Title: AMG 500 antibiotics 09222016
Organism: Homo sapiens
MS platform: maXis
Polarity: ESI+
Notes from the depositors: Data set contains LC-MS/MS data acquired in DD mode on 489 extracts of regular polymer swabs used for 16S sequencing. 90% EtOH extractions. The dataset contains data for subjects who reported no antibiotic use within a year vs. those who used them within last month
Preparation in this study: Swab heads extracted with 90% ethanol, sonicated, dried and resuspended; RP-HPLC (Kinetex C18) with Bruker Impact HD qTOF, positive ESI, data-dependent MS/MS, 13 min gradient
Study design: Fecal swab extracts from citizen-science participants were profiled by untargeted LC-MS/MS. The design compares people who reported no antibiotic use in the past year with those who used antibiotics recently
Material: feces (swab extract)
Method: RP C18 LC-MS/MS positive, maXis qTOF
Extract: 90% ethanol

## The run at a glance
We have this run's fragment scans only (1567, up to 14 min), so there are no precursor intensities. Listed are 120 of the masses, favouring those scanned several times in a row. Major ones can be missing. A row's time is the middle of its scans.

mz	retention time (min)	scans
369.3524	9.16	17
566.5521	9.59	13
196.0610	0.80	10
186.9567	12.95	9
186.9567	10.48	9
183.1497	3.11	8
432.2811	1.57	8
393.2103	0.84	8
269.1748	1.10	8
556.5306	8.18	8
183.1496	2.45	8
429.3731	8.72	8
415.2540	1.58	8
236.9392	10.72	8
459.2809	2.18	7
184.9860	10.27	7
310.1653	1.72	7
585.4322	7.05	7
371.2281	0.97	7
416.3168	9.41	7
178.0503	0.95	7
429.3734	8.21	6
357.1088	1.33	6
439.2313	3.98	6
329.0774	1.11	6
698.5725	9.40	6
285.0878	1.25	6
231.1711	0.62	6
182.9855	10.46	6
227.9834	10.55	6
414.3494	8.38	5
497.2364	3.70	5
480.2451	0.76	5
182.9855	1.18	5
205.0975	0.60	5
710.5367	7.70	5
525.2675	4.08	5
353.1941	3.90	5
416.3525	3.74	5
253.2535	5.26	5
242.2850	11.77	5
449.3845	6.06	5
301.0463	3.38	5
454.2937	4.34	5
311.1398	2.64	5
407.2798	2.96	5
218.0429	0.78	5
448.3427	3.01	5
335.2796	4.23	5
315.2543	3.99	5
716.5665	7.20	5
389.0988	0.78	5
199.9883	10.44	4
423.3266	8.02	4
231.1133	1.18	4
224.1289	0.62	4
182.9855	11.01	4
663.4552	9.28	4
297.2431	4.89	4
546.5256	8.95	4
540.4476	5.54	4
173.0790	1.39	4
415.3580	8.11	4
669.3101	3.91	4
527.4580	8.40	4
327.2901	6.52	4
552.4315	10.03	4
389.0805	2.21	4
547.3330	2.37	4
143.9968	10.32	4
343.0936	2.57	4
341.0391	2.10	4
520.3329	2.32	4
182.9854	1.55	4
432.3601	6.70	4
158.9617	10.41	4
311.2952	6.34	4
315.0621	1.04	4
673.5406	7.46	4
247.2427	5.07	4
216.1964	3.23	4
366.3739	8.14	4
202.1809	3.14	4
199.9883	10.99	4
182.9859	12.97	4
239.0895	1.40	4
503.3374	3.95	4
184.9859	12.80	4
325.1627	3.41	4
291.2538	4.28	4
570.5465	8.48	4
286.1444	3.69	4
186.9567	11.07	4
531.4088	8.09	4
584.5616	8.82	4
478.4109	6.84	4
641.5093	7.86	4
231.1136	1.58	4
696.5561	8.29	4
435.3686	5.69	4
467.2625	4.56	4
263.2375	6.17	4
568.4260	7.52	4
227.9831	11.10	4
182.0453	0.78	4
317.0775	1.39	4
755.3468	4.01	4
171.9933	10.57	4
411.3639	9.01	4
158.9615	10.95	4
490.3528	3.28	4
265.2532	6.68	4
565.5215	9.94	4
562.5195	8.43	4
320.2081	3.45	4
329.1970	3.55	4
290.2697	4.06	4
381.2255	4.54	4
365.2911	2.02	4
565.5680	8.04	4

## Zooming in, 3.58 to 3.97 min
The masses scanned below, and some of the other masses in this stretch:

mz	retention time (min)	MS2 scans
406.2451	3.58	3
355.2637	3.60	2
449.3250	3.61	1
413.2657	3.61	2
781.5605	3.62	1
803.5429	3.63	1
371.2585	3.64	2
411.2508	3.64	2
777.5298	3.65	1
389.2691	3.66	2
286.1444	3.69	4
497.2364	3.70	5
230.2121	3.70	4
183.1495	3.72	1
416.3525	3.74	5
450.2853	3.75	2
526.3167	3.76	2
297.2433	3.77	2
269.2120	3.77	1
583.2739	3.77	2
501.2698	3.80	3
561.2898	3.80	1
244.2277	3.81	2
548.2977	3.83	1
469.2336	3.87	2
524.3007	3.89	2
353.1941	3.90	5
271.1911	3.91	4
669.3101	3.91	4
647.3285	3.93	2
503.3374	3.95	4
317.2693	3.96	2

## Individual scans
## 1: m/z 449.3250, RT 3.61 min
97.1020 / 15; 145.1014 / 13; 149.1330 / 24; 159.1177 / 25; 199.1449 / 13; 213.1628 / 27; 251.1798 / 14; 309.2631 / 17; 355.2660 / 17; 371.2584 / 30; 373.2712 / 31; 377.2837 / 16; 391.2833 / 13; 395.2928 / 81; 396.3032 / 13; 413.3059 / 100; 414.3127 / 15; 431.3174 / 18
Best ion formula, uncertain: C27H45O5+. Confidence 0.67. Class: Steroids and steroid derivatives.
Annotated peaks: 431.3174 C27H43O4+ loss of H2O; 414.3127 C27H42O3+•; 413.3059 C27H41O3+ loss of 2 H2O; 396.3032 C27H40O2+•; 395.2928 C27H39O2+ loss of 3 H2O; 391.2833 C24H39O4+ loss of C3H6O; 377.2837 C27H37O+; 373.2712 C24H37O3+ loss of C3H8O2; 371.2584 C24H35O3+; 213.1628 C16H21+; 159.1177 C12H15+; 149.1330 C11H17+; 145.1014 C11H13+; 97.1020 C7H13+

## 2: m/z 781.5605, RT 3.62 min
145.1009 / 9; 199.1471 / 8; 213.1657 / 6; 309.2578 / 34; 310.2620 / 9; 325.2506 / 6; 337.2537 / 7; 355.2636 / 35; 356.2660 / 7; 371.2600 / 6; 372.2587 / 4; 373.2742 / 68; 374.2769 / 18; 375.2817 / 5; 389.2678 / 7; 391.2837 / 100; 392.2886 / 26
Composition C48H77O8+; not identified further. Confidence 1.00.
Annotated peaks: 391.2837 C24H39O4+; 389.2678 C24H37O4+; 373.2742 C24H37O3+; 371.2600 C24H35O3+; 355.2636 C24H35O2+; 337.2537 C24H33O+; 325.2506 C23H33O+; 309.2578 C23H33+; 199.1471 C15H19+; 145.1009 C11H13+

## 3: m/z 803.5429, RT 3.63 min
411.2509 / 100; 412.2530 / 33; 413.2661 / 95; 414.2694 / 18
Composition C48H76NaO8+; not identified further. Confidence 1.00.

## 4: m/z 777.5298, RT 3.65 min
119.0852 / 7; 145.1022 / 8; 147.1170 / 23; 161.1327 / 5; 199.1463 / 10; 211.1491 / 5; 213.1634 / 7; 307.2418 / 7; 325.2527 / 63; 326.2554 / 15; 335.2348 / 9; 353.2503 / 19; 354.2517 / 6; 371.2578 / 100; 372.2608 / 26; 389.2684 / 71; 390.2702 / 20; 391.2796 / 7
Composition C48H73O8+; not identified further. Confidence 1.00.
Annotated peaks: 389.2684 C24H37O4+; 371.2578 C24H35O3+; 335.2348 C24H31O+; 325.2527 C23H33O+; 307.2418 C23H31+; 213.1634 C16H21+; 211.1491 C16H19+; 161.1327 C12H17+; 147.1170 C11H15+; 119.0852 C9H11+

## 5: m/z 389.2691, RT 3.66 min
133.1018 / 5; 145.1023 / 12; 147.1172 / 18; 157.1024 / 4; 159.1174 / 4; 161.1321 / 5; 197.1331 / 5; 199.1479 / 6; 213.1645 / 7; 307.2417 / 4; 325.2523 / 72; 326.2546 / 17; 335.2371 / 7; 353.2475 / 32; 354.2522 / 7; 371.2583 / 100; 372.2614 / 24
Composition C24H37O4+; not identified further. Confidence 1.00.
Annotated peaks: 371.2583 C24H35O3+ loss of H2O; 353.2475 C24H33O2+ loss of 2 H2O; 335.2371 C24H31O+ loss of 3 H2O; 325.2523 C23H33O+ loss of CH2O2 + H2O; 307.2417 C23H31+; 213.1645 C16H21+; 199.1479 C15H19+; 197.1331 C15H17+; 161.1321 C12H17+; 159.1174 C12H15+; 147.1172 C11H15+; 133.1018 C10H13+

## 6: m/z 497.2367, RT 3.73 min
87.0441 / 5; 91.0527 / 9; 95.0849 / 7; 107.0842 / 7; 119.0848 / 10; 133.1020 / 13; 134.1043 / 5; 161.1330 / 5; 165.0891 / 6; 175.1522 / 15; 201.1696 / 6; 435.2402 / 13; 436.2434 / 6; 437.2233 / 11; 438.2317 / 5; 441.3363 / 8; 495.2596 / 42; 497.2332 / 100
Fragments with one fitting formula: 161.1330 C12H17+, 133.1020 C10H13+, 119.0848 C9H11+, 95.0849 C7H11+, 87.0441 C4H7O2+.

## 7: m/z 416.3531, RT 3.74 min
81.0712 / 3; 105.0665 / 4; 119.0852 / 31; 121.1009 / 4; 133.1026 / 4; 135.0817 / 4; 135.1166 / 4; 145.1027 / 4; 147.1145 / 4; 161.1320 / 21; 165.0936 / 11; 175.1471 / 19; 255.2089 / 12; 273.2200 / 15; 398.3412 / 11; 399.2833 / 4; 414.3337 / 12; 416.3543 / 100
[M+H]+ of C27H45NO2; probably Tomatidine, CC1CCC2(NC1)OC1CC3C4CCC5CC(O)CCC5(C)C4CCC3(C)C1C2C or a near isomer. Confidence 0.79. Class: Steroids and steroid derivatives.
Annotated peaks: 416.3543 precursor; 398.3412 C27H44NO+ loss of H2O; 273.2200 C19H29O+; 175.1471 C13H19+; 161.1320 C12H17+; 135.1166 C10H15+; 121.1009 C9H13+; 119.0852 C9H11+
Structure candidates for C27H45NO2 [M+H]+, most likely first: Tomatidine, CC1CCC2(NC1)OC1CC3C4CCC5CC(O)CCC5(C)C4CCC3(C)C1C2C: 0.47; CC1=C(CCC(C)CN)OC2CC3C4CCC5CC(O)CCC5(C)C4CCC3(C)C12: 0.06; other: 0.47

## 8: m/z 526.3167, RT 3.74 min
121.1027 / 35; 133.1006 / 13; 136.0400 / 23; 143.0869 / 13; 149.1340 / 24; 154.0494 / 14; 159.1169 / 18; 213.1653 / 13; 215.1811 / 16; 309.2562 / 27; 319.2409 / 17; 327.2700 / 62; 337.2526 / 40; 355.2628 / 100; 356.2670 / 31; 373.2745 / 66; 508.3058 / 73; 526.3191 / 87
Mass differences fit H2O to 508.3058. Fragments with one fitting formula: 159.1169 C12H15+, 133.1006 C10H13+.

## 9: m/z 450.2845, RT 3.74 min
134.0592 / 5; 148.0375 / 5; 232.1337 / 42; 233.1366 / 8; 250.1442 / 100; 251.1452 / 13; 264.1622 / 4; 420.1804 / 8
Best ion formula, uncertain: C25H40NO6+. A better scan would help confirm this. Confidence 0.84.
Annotated peaks: 250.1442 C14H20NO3+; 232.1337 C14H18NO2+; 134.0592 C8H8NO+

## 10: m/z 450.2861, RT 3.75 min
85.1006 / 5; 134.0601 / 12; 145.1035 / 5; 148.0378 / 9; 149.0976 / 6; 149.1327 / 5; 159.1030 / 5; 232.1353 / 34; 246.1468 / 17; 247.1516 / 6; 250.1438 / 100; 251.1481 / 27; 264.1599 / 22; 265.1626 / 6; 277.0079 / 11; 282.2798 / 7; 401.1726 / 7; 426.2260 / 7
Best ion formula, uncertain: C25H40NO6+. Confidence 0.86.
Annotated peaks: 282.2798 C18H36NO+; 264.1599 C15H22NO3+; 250.1438 C14H20NO3+; 149.1327 C11H17+; 134.0601 C8H8NO+; 85.1006 C6H13+

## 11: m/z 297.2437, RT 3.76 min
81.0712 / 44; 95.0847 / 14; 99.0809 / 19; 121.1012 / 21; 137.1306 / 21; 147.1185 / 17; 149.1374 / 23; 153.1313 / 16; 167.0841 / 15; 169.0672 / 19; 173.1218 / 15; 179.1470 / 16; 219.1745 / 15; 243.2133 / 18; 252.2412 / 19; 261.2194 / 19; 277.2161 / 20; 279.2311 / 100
Composition C18H33O3+; not identified further. Much of the strong signal is not assigned to this ion.

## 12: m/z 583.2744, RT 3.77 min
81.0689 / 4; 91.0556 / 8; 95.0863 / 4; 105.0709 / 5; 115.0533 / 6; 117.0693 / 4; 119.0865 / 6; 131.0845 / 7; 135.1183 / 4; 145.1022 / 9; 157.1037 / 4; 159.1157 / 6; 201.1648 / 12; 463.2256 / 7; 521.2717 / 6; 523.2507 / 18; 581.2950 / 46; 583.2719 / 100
Best ion formula, uncertain: C27H44NaO12+. A better scan would help confirm this.

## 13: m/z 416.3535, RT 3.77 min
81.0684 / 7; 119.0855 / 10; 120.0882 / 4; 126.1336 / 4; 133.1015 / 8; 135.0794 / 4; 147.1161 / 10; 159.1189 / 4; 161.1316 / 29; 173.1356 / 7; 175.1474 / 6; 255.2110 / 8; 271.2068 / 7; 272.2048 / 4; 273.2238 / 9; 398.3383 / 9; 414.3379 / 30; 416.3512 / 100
Composition C27H46NO2+; not identified further. Confidence 1.00.
Annotated peaks: 416.3512 precursor; 271.2068 C19H27O+; 255.2110 C19H27+; 175.1474 C13H19+; 161.1316 C12H17+; 147.1161 C11H15+; 135.0794 C9H11O+; 133.1015 C10H13+; 119.0855 C9H11+

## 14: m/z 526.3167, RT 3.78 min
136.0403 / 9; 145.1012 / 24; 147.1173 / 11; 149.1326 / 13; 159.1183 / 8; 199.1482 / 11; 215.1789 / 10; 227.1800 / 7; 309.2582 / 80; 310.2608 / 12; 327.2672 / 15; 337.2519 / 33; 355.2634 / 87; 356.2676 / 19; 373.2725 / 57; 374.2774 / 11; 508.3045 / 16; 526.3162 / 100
Mass differences fit H2O to 508.3045. Fragments with one fitting formula: 149.1326 C11H17+, 147.1173 C11H15+, 145.1012 C11H13+.

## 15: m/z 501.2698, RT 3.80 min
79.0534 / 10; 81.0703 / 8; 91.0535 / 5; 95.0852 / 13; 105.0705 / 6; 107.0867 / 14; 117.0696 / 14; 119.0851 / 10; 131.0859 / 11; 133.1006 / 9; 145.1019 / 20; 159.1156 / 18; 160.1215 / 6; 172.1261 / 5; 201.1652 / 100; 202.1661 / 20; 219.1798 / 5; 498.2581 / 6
Ion C25H41O10+, likely [M+H]+ of C25H40O10; structure open.

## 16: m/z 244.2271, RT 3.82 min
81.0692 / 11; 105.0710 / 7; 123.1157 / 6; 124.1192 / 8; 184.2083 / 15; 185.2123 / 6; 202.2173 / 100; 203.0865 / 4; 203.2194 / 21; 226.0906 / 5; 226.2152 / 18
Best ion formula, uncertain: C14H30NO2+. A better scan would help confirm this. Confidence 0.81.
Annotated peaks: 226.2152 C14H28NO+ loss of H2O; 202.2173 C12H28NO+ loss of C2H2O; 81.0692 C6H9+

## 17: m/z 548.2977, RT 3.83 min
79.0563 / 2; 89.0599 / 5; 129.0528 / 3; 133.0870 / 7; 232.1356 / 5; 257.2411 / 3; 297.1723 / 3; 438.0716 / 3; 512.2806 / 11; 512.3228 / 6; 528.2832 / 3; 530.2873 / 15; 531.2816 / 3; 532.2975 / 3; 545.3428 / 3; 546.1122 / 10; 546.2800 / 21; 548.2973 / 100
Ranked ion formulas (unconfirmed): C24H48NNaO9P+ 0.35. Mass differences fit H2O to 530.2873. Fragments with one fitting formula: 89.0599 C4H9O2+.

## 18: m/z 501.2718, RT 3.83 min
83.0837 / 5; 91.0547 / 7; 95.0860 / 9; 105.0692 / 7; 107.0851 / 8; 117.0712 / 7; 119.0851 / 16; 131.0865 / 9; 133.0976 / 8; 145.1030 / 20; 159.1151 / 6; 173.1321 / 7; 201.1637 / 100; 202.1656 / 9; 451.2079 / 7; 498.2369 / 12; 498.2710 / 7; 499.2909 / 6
Best ion formula, uncertain: C25H41O10+. A better scan would help confirm this. Confidence 0.78.
Annotated peaks: 201.1637 C15H21+; 173.1321 C13H17+; 119.0851 C9H11+; 107.0851 C8H11+; 105.0692 C8H9+; 95.0860 C7H11+; 91.0547 C7H7+

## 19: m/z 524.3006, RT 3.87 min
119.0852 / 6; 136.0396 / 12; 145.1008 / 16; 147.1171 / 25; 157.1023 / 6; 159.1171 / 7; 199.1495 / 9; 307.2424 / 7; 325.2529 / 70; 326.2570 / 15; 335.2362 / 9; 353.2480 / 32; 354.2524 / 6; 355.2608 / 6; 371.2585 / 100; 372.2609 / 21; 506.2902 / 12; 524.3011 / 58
Mass differences fit H2O to 506.2902. Fragments with one fitting formula: 159.1171 C12H15+, 147.1171 C11H15+, 145.1008 C11H13+, 119.0852 C9H11+.

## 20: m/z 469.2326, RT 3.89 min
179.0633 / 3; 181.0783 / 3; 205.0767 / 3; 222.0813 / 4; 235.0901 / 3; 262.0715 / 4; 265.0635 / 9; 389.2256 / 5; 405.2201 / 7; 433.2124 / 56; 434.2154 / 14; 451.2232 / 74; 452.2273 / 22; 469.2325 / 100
Mass differences fit H2O to 451.2232, 2 H2O to 433.2124.

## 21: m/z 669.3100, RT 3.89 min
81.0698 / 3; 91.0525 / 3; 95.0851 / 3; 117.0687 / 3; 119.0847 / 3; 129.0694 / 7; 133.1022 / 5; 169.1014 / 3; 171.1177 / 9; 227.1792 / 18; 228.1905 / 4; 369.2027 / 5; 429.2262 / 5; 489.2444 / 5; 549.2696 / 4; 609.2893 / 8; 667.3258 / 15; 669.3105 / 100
Best ion formula, uncertain: C31H50NaO14+. A better scan would help confirm this. Confidence 0.70.
Annotated peaks: 669.3105 precursor; 489.2444 C25H38NaO8+; 429.2262 C23H34NaO6+; 369.2027 C21H30NaO4+; 227.1792 C17H23+; 171.1177 C13H15+; 169.1014 C13H13+; 129.0694 C10H9+; 119.0847 C9H11+; 95.0851 C7H11+; 81.0698 C6H9+

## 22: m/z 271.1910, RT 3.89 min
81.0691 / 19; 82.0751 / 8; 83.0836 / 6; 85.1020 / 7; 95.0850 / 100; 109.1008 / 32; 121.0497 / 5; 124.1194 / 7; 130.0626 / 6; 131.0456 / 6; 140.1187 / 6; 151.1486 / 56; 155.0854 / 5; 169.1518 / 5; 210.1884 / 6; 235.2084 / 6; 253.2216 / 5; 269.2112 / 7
Ion C15H27O4+, likely [M+H]+ of C15H26O4; structure open. Confidence 0.88.
Annotated peaks: 155.0854 C12H11+; 151.1486 C11H19+; 121.0497 C4H9O4+; 109.1008 C8H13+; 95.0850 C7H11+; 85.1020 C6H13+; 81.0691 C6H9+
Structure candidates for C15H26O4 [M+H]+, most likely first: [(Z)-2-acetyloxyundec-5-enyl] acetate, CCCCCC=CCCC(COC(C)=O)OC(C)=O: 0.08; CC(=O)OCCC1C(C)(C)CCCC1(C)OC(C)=O: 0.04; CCCCCC=CCC(CCOC(C)=O)OC(C)=O (in silico): 0.03; other: 0.85

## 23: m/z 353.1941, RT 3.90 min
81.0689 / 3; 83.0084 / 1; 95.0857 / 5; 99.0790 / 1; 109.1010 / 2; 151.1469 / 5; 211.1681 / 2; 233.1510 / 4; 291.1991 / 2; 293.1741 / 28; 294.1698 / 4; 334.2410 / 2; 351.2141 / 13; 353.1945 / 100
Best ion formula, uncertain: C17H30NaO6+. A better scan would help confirm this. Confidence 0.82.
Annotated peaks: 353.1945 precursor; 293.1741 C17H25O4+; 233.1510 C13H22NaO2+; 211.1681 C13H23O2+; 109.1010 C8H13+; 95.0857 C7H11+; 81.0689 C6H9+

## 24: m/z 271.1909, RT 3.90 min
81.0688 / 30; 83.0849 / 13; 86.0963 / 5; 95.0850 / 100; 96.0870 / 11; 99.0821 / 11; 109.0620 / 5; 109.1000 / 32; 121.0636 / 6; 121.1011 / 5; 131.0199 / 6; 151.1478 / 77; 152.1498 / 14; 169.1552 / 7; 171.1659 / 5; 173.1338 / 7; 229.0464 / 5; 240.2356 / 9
Ion C15H27O4+, likely [M+H]+ of C15H26O4; structure open. A better scan would help confirm this. Confidence 0.84.
Annotated peaks: 151.1478 C11H19+; 121.1011 C9H13+; 95.0850 C7H11+; 83.0849 C6H11+; 81.0688 C6H9+

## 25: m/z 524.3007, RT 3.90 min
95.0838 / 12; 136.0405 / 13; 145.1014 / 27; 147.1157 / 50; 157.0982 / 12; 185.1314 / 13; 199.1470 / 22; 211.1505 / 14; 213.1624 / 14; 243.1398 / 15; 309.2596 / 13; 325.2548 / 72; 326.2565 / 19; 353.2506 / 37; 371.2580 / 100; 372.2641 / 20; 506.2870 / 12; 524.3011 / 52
Mass differences fit H2O to 506.2870. Fragments with one fitting formula: 145.1014 C11H13+.

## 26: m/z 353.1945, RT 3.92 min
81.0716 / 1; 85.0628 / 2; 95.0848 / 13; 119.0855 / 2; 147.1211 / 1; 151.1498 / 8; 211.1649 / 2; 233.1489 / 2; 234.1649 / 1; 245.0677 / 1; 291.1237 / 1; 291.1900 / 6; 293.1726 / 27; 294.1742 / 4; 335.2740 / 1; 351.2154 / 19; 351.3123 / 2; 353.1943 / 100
Best ion formula, uncertain: C17H30NaO6+. A better scan would help confirm this. Confidence 0.79.
Annotated peaks: 353.1943 precursor; 293.1726 C15H26NaO4+ loss of C2H4O2; 119.0855 C9H11+; 95.0848 C7H11+

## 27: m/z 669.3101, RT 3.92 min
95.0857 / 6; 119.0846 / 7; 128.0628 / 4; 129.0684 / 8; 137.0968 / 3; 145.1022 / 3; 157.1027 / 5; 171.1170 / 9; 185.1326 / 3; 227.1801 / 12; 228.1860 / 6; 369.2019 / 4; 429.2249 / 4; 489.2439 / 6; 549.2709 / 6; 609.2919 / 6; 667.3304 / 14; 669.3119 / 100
Best ion formula, uncertain: C31H50NaO14+. A better scan would help confirm this. Confidence 0.70.
Annotated peaks: 669.3119 precursor; 609.2919 C31H45O12+; 549.2709 C29H41O10+; 489.2439 C25H38NaO8+; 429.2249 C23H34NaO6+; 369.2019 C21H30NaO4+; 227.1801 C17H23+; 185.1326 C14H17+; 171.1170 C13H15+; 137.0968 C9H13O+; 128.0628 C10H8+•; 119.0846 C9H11+; 95.0857 C7H11+

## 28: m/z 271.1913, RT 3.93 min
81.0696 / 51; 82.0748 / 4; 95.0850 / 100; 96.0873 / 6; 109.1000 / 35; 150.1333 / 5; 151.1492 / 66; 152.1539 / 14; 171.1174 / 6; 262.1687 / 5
Ion C15H27O4+, likely [M+H]+ of C15H26O4; structure open. A better scan would help confirm this. Confidence 0.76.
Annotated peaks: 171.1174 C13H15+; 95.0850 C7H11+; 81.0696 C6H9+

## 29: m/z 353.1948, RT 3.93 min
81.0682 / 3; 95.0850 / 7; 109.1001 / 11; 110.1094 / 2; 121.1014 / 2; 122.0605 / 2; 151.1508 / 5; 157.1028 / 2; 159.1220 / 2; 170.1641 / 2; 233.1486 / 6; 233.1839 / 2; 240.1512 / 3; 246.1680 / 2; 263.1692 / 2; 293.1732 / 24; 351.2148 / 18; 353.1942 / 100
Best ion formula, uncertain: C17H30NaO6+. A better scan would help confirm this. Confidence 0.82.
Annotated peaks: 353.1942 precursor; 293.1732 C15H26NaO4+ loss of C2H4O2; 121.1014 C9H13+; 109.1001 C8H13+; 95.0850 C7H11+

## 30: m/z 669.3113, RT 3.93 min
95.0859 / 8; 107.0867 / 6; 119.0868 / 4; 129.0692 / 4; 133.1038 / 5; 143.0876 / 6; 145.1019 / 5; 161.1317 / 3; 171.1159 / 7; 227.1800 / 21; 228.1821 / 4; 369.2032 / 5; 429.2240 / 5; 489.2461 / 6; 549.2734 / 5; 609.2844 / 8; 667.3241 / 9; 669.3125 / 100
Best ion formula, uncertain: C31H50NaO14+. A better scan would help confirm this. Confidence 0.70.
Annotated peaks: 669.3125 precursor; 609.2844 C29H46NaO12+ loss of C2H4O2; 489.2461 C25H38NaO8+; 429.2240 C23H34NaO6+; 369.2032 C21H30NaO4+; 227.1800 C17H23+; 171.1159 C13H15+; 161.1317 C12H17+; 145.1019 C11H13+; 129.0692 C10H9+; 95.0859 C7H11+

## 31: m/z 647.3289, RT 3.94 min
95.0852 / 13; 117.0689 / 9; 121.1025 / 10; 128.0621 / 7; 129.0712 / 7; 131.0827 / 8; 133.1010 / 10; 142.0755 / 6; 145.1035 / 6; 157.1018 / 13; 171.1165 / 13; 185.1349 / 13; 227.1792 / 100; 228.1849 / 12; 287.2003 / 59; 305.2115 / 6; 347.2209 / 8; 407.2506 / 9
Best ion formula, uncertain: C31H51O14+. This ion alone may not settle the call. Confidence 0.54.
Annotated peaks: 347.2209 C21H31O4+; 305.2115 C19H29O3+; 287.2003 C19H27O2+; 227.1792 C17H23+; 171.1165 C13H15+; 157.1018 C12H13+; 133.1010 C10H13+; 117.0689 C9H9+; 95.0852 C7H11+

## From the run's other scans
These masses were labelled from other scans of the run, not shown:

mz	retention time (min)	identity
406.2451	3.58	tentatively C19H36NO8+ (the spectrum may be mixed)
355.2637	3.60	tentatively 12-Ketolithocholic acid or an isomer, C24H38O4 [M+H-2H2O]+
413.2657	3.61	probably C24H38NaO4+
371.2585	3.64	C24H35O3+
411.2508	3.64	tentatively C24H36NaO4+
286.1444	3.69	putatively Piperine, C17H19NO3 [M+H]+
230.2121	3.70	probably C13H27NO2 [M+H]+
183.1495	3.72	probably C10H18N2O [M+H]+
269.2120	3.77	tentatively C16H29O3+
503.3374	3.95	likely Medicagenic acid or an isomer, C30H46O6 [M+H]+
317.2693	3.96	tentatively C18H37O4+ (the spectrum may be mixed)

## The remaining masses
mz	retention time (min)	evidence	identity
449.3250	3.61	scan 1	tentatively C27H45O5+
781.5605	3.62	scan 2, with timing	probably [2M+H]+ of the molecule that gives 355.2637 (tentatively 12-Ketolithocholic acid or an isomer)
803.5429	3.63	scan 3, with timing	probably [2M+Na]+ of the molecule that gives 355.2637 (tentatively 12-Ketolithocholic acid or an isomer)
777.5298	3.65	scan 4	C48H73O8+
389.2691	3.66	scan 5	C24H37O4+
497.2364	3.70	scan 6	unknown
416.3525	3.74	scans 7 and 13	likely Tomatidine or an isomer, C27H45NO2 [M+H]+
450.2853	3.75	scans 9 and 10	tentatively C25H40NO6+
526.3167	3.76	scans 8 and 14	unknown
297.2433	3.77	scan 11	probably C18H33O3+ (the spectrum may be mixed)
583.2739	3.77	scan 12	tentatively C27H44NaO12+
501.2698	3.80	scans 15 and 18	probably C25H40O10 [M+H]+
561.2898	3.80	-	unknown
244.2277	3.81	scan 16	tentatively C14H30NO2+
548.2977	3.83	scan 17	unknown
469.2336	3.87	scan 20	unknown
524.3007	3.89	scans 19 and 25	unknown
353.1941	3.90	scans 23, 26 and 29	tentatively C17H30NaO6+
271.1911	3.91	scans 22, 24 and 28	probably C15H26O4 [M+H]+
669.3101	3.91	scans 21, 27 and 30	tentatively C31H50NaO14+
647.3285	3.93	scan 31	tentatively C31H51O14+

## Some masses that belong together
- At 3.60 min, 3 masses probably come from one molecule, tentatively 12-Ketolithocholic acid or an isomer (C24H38O4): 355.2637 [M+H-2H2O]+, 781.5605 [2M+H]+ and 803.5429 [2M+Na]+.